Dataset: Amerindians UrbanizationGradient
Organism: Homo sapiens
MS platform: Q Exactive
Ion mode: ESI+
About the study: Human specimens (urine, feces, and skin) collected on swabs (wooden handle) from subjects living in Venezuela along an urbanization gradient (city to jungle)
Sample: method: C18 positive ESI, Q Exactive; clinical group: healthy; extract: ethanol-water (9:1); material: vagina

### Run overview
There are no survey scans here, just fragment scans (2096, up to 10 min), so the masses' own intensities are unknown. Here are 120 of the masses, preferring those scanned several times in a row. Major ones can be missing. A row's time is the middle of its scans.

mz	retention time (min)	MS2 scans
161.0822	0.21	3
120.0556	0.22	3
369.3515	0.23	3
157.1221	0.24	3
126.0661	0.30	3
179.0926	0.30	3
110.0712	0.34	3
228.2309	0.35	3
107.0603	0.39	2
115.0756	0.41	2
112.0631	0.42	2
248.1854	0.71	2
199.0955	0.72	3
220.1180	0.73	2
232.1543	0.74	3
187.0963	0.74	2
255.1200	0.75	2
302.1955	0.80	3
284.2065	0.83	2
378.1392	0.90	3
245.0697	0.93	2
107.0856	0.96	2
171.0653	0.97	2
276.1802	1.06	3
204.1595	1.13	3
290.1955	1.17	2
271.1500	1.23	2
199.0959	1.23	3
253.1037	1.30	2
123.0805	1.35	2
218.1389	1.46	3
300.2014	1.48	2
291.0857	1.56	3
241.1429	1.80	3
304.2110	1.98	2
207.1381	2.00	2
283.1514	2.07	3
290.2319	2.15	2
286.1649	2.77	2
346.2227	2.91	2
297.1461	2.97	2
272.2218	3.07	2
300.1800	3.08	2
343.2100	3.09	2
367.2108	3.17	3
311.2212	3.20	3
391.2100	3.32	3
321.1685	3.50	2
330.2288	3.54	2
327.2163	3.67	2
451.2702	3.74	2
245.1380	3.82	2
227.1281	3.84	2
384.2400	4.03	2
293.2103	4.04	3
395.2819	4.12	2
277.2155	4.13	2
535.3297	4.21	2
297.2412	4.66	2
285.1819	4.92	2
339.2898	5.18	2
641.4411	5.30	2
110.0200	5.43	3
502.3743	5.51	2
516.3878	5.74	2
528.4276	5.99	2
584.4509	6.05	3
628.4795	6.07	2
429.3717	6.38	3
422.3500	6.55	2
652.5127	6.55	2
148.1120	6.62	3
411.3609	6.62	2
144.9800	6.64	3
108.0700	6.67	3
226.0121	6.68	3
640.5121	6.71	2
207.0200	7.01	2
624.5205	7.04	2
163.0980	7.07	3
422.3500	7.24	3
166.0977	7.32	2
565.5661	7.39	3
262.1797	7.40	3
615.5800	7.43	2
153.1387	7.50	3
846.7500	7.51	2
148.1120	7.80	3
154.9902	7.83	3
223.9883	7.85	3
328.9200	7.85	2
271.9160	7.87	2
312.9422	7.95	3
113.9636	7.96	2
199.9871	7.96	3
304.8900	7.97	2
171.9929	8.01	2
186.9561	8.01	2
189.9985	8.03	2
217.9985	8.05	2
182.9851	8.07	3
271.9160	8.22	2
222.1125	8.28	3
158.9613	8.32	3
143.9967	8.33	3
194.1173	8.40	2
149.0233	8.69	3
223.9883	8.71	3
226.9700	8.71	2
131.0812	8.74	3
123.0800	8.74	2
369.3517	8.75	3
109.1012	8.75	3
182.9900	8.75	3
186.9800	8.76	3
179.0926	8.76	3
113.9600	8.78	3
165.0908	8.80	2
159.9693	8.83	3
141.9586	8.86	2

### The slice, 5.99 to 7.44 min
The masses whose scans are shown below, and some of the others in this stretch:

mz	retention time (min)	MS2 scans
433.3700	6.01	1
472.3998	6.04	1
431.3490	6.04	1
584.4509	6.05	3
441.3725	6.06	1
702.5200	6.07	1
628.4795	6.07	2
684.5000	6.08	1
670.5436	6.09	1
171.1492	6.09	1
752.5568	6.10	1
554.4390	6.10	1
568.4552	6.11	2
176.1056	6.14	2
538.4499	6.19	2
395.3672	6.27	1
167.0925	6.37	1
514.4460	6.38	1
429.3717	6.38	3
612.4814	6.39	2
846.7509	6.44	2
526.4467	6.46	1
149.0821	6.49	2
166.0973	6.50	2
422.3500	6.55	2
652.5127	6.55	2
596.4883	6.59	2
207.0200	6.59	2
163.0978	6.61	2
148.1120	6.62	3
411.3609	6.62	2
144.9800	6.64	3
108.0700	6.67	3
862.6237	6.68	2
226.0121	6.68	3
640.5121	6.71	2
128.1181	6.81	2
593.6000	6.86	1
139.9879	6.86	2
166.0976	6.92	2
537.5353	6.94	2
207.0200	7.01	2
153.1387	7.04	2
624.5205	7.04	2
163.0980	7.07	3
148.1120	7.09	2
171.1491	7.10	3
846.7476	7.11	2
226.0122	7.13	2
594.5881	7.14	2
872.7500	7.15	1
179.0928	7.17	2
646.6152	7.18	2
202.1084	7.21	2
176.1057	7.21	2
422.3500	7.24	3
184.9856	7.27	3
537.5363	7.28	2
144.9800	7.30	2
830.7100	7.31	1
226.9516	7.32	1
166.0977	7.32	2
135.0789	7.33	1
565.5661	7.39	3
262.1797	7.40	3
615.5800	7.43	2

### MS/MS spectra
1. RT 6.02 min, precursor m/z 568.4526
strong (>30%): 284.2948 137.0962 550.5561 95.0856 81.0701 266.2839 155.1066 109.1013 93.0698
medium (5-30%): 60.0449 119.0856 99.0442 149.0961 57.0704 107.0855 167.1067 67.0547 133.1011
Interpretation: Low-mass fragments fit 109.1013 C8H13+, 95.0856 C7H11+, 93.0698 C7H9+, 81.0701 C6H9+, 60.0449 C2H6NO+.

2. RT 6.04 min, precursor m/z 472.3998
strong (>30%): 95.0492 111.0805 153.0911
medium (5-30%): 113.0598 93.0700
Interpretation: C27H54NO5+; most likely C27H50O5 as [M+NH4]+. No structure assigned. This scan alone may not settle the call.

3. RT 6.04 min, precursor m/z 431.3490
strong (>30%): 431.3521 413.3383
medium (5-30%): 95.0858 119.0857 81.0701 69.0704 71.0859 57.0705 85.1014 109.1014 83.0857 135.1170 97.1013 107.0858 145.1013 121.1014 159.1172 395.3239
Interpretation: Losses from the precursor: H2O to 413.3383. C28H47O3+; most likely C28H46O3 as [M+H]+. No structure assigned.

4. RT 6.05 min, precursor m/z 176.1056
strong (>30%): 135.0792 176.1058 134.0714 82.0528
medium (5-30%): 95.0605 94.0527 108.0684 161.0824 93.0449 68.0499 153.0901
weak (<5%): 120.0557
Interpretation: Tentative composition C9H15NNaO+. This ion alone may not settle the call.

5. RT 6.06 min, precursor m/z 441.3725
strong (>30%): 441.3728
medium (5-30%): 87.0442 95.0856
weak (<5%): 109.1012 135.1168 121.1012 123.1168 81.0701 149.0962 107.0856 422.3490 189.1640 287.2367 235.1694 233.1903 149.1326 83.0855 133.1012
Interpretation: C30H49O2+; most likely C30H48O2 as [M+H]+. No structure assigned. Class: Prenol lipids.
Candidates for C30H48O2 [M+H]+, with the chance of each: 11-oxo-beta-amyrin, CC1(C)CCC2(C)CCC3(C)C(=CC(=O)C4C5(C)CCC(O)C(C)(C)C5CCC43C)C2C1: 0.28; 11-oxo-alpha-amyrin, CC1CCC2(C)CCC3(C)C(=CC(=O)C4C5(C)CCC(O)C(C)(C)C5CCC43C)C2C1C: 0.17; not listed: 0.55

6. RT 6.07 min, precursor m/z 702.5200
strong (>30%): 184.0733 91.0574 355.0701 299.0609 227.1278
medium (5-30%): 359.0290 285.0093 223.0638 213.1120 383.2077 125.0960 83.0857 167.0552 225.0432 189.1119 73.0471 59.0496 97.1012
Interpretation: Low-mass fragments fit 97.1012 C7H13+, 83.0857 C6H11+, 59.0496 C3H7O+.

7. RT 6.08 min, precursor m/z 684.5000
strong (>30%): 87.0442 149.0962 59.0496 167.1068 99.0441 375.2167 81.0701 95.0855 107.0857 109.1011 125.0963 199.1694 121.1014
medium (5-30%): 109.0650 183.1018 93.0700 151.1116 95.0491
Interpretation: Low-mass fragments fit 149.0962 C10H13O+, 95.0855 C7H11+, 87.0442 C4H7O2+, 81.0701 C6H9+, 59.0496 C3H7O+. Candidate ion formulas, none certain: C45H66NO4+, score 0.21.

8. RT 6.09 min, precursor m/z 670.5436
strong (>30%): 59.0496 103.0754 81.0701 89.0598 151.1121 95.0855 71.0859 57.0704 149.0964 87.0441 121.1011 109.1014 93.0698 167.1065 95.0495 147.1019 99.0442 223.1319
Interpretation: C35H76NO10+; most likely C35H72O10 as [M+NH4]+. No structure assigned. Class: Organooxygen compounds. This scan alone may not settle the call.
Candidates for C35H72O10 [M+NH4]+, with the chance of each: CCCCCCCCCCCCOCC(C)OCC(C)OCC(C)OCC(C)OCC(C)OCCOCCOCCOCCO: 0.39; not listed: 0.61

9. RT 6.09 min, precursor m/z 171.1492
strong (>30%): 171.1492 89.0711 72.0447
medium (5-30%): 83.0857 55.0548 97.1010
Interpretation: C9H19N2O+; most likely C9H18N2O as [M+H]+. No structure assigned.
Candidates for C9H18N2O [M+H]+, with the chance of each: 3-Cyclohexyl-1,1-dimethylurea, CN(C)C(=O)NC1CCCCC1: 0.28; not listed: 0.72

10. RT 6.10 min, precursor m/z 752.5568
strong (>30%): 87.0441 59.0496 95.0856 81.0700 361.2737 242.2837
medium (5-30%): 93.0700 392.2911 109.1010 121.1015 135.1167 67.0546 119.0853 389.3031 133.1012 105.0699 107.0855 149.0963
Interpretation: Tentative composition C43H79NO7P+. Class: Glycerophospholipids. This scan alone may not settle the call.

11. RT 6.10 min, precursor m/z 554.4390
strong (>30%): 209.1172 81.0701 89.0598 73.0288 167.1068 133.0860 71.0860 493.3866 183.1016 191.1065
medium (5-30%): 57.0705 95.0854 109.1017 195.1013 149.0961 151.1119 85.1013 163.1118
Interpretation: Tentative composition C32H60NO6+. This ion alone may not settle the call.

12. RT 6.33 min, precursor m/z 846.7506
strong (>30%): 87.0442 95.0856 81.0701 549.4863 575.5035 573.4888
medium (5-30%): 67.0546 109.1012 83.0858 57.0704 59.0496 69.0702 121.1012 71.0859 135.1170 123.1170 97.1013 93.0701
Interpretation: Level 3: TG 50:3 | C53H96O6 | [M+NH4]+.

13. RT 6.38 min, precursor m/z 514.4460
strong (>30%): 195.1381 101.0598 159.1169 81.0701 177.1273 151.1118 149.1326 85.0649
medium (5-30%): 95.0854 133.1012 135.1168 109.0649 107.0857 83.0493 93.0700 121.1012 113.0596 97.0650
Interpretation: Formula C30H56O5 ([M+NH4]+), rings plus double bonds: 3. No structure assigned.

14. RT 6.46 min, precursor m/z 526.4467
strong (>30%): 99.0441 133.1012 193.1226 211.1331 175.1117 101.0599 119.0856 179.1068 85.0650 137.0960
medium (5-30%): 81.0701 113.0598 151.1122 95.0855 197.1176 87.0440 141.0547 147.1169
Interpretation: Level 4: C31H60NO5+.

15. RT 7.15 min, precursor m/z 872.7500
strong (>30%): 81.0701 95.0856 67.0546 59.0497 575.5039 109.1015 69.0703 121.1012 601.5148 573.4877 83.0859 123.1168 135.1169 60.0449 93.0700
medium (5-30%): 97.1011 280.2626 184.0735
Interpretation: Low-mass fragments fit 109.1015 C8H13+, 95.0856 C7H11+, 81.0701 C6H9+, 67.0546 C5H7+, 59.0497 C3H7O+.

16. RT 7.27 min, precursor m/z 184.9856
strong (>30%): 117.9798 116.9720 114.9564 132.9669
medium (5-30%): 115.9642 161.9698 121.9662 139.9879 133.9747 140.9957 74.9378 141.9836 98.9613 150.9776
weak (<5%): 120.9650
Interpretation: Likely inorganic or metal-containing ion.

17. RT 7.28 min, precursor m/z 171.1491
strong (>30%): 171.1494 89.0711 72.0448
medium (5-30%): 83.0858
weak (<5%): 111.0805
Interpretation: Fragment formulas: 89.0711 C3H9N2O+, 83.0858 C6H11+, 72.0448 C3H6NO+. C9H19N2O+; most likely C9H18N2O as [M+H]+. No structure assigned.
Candidates for C9H18N2O [M+H]+, with the chance of each: 3-Cyclohexyl-1,1-dimethylurea, CN(C)C(=O)NC1CCCCC1: 0.28; not listed: 0.72

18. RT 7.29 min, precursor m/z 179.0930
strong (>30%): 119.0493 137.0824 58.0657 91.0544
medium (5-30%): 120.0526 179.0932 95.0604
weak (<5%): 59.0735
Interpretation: Losses from the precursor: C2H2O to 137.0824. Assigned ions: 137.0824 C6H9N4+, 95.0604 C5H7N2+, 58.0657 C3H8N+. Composition C8H11N4O+; not identified further.

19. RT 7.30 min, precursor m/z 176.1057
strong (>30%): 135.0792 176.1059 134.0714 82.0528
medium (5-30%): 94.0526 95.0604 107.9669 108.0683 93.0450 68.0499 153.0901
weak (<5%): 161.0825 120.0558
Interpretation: Low-mass fragments fit 134.0714 C7H8N3+, 68.0499 C4H6N+.

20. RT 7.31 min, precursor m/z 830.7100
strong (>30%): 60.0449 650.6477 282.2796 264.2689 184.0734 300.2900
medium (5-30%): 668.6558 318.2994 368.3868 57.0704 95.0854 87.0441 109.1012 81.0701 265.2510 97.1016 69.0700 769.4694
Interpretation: Losses from the precursor: C6H10O5 to 668.6558, C6H12O6 to 650.6477. Low-mass fragments fit 109.1012 C8H13+, 95.0854 C7H11+, 87.0441 C4H7O2+, 60.0449 C2H6NO+, 57.0704 C4H9+. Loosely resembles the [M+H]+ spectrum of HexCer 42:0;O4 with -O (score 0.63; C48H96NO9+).

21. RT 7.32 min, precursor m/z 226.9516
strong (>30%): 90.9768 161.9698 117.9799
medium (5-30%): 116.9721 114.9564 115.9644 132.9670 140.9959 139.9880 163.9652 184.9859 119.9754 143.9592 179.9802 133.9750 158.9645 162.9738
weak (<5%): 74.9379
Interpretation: Likely salt cluster ion.

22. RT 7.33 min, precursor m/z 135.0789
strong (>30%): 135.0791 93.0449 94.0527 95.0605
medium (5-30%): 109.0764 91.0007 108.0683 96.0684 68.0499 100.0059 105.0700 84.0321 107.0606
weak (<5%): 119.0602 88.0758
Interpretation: Losses from the precursor: HCN to 108.0683. Low-mass fragments fit 107.0606 C6H7N2+, 105.0700 C8H9+, 95.0605 C5H7N2+, 93.0449 C5H5N2+, 68.0499 C4H6N+.

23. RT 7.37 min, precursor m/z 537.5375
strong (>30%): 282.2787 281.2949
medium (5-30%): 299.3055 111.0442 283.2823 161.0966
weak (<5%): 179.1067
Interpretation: [M+H]+ of C34H68N2O2; a weak lead is N-[2-(hexadecanoylamino)ethyl]hexadecanamide, CCCCCCCCCCCCCCCC(=O)NCCNC(=O)CCCCCCCCCCCCCCC or something close to it. Class: Fatty Acyls.

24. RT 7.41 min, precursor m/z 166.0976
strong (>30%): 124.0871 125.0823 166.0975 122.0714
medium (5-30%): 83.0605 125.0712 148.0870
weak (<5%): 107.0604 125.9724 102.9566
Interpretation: Losses from the precursor: C2H2O to 124.0871. C8H12N3O+; most likely C8H11N3O as [M+H]+. No structure assigned.
Candidates for C8H11N3O [M+H]+, with the chance of each: N-(2,5-dimethylpyrimidin-4-yl)acetamide, CC(=O)Nc1nc(C)ncc1C (in silico): 0.09; CC(=O)Nc1cnc(C)nc1C (in silico): 0.04; CC(=O)Nc1nc(C)cnc1C (in silico): 0.04; not listed: 0.83

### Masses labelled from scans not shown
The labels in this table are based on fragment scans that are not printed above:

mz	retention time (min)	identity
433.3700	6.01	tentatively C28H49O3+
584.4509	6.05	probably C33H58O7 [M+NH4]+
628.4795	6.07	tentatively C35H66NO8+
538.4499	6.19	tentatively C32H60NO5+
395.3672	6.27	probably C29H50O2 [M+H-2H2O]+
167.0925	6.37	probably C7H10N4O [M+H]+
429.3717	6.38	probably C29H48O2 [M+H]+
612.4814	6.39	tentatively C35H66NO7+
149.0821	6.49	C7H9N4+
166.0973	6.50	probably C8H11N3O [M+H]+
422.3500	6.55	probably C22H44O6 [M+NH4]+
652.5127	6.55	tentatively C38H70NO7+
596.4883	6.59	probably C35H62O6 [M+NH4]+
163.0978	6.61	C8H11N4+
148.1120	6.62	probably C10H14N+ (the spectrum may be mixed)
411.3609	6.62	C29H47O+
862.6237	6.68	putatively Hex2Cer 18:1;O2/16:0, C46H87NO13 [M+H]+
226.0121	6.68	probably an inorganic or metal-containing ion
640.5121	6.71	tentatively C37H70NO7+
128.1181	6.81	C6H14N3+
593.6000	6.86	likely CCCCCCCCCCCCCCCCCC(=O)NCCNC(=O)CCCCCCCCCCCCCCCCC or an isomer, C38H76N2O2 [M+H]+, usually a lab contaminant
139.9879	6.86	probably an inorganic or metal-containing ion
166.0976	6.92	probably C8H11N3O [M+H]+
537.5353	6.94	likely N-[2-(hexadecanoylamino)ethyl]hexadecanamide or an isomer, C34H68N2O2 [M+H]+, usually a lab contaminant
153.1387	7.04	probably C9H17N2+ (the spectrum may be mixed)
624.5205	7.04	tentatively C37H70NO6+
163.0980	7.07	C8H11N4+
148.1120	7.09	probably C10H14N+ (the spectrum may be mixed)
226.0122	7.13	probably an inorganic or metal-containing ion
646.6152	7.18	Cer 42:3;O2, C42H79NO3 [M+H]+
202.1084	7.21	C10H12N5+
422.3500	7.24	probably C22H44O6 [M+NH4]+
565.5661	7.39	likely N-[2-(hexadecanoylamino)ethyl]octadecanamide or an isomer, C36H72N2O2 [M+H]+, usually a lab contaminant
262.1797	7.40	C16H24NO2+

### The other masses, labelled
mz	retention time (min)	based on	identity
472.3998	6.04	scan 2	probably C27H50O5 [M+NH4]+
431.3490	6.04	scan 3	probably C28H46O3 [M+H]+
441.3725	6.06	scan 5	probably C30H48O2 [M+H]+
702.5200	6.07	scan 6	unknown
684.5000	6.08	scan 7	unknown
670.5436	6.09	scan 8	probably C35H72O10 [M+NH4]+
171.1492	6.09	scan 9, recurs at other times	probably C9H18N2O [M+H]+ (perhaps background, or a peak's tail)
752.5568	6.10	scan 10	tentatively C43H79NO7P+
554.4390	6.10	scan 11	tentatively C32H60NO6+
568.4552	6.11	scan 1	unknown
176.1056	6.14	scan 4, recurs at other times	tentatively C9H15NNaO+ (perhaps background, or a peak's tail)
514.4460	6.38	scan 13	probably C30H56O5 [M+NH4]+
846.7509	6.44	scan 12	TG 50:3, C53H96O6 [M+NH4]+
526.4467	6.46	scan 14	C31H60NO5+
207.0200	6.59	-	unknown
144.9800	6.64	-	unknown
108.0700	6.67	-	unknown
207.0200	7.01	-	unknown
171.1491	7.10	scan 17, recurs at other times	probably C9H18N2O [M+H]+ (perhaps background, or a peak's tail)
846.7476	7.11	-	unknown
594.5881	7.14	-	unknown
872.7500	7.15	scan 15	unknown
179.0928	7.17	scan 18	C8H11N4O+
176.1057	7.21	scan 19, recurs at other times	unknown (perhaps background, or a peak's tail)
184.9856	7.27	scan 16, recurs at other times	probably an inorganic or metal-containing ion (perhaps background, or a peak's tail)
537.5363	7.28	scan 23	tentatively N-[2-(hexadecanoylamino)ethyl]hexadecanamide or an isomer, C34H68N2O2 [M+H]+, usually a lab contaminant
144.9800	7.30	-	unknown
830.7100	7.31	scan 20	unknown
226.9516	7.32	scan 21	probably a salt cluster ion
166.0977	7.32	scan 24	probably C8H11N3O [M+H]+
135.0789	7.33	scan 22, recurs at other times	unknown (perhaps background, or a peak's tail)
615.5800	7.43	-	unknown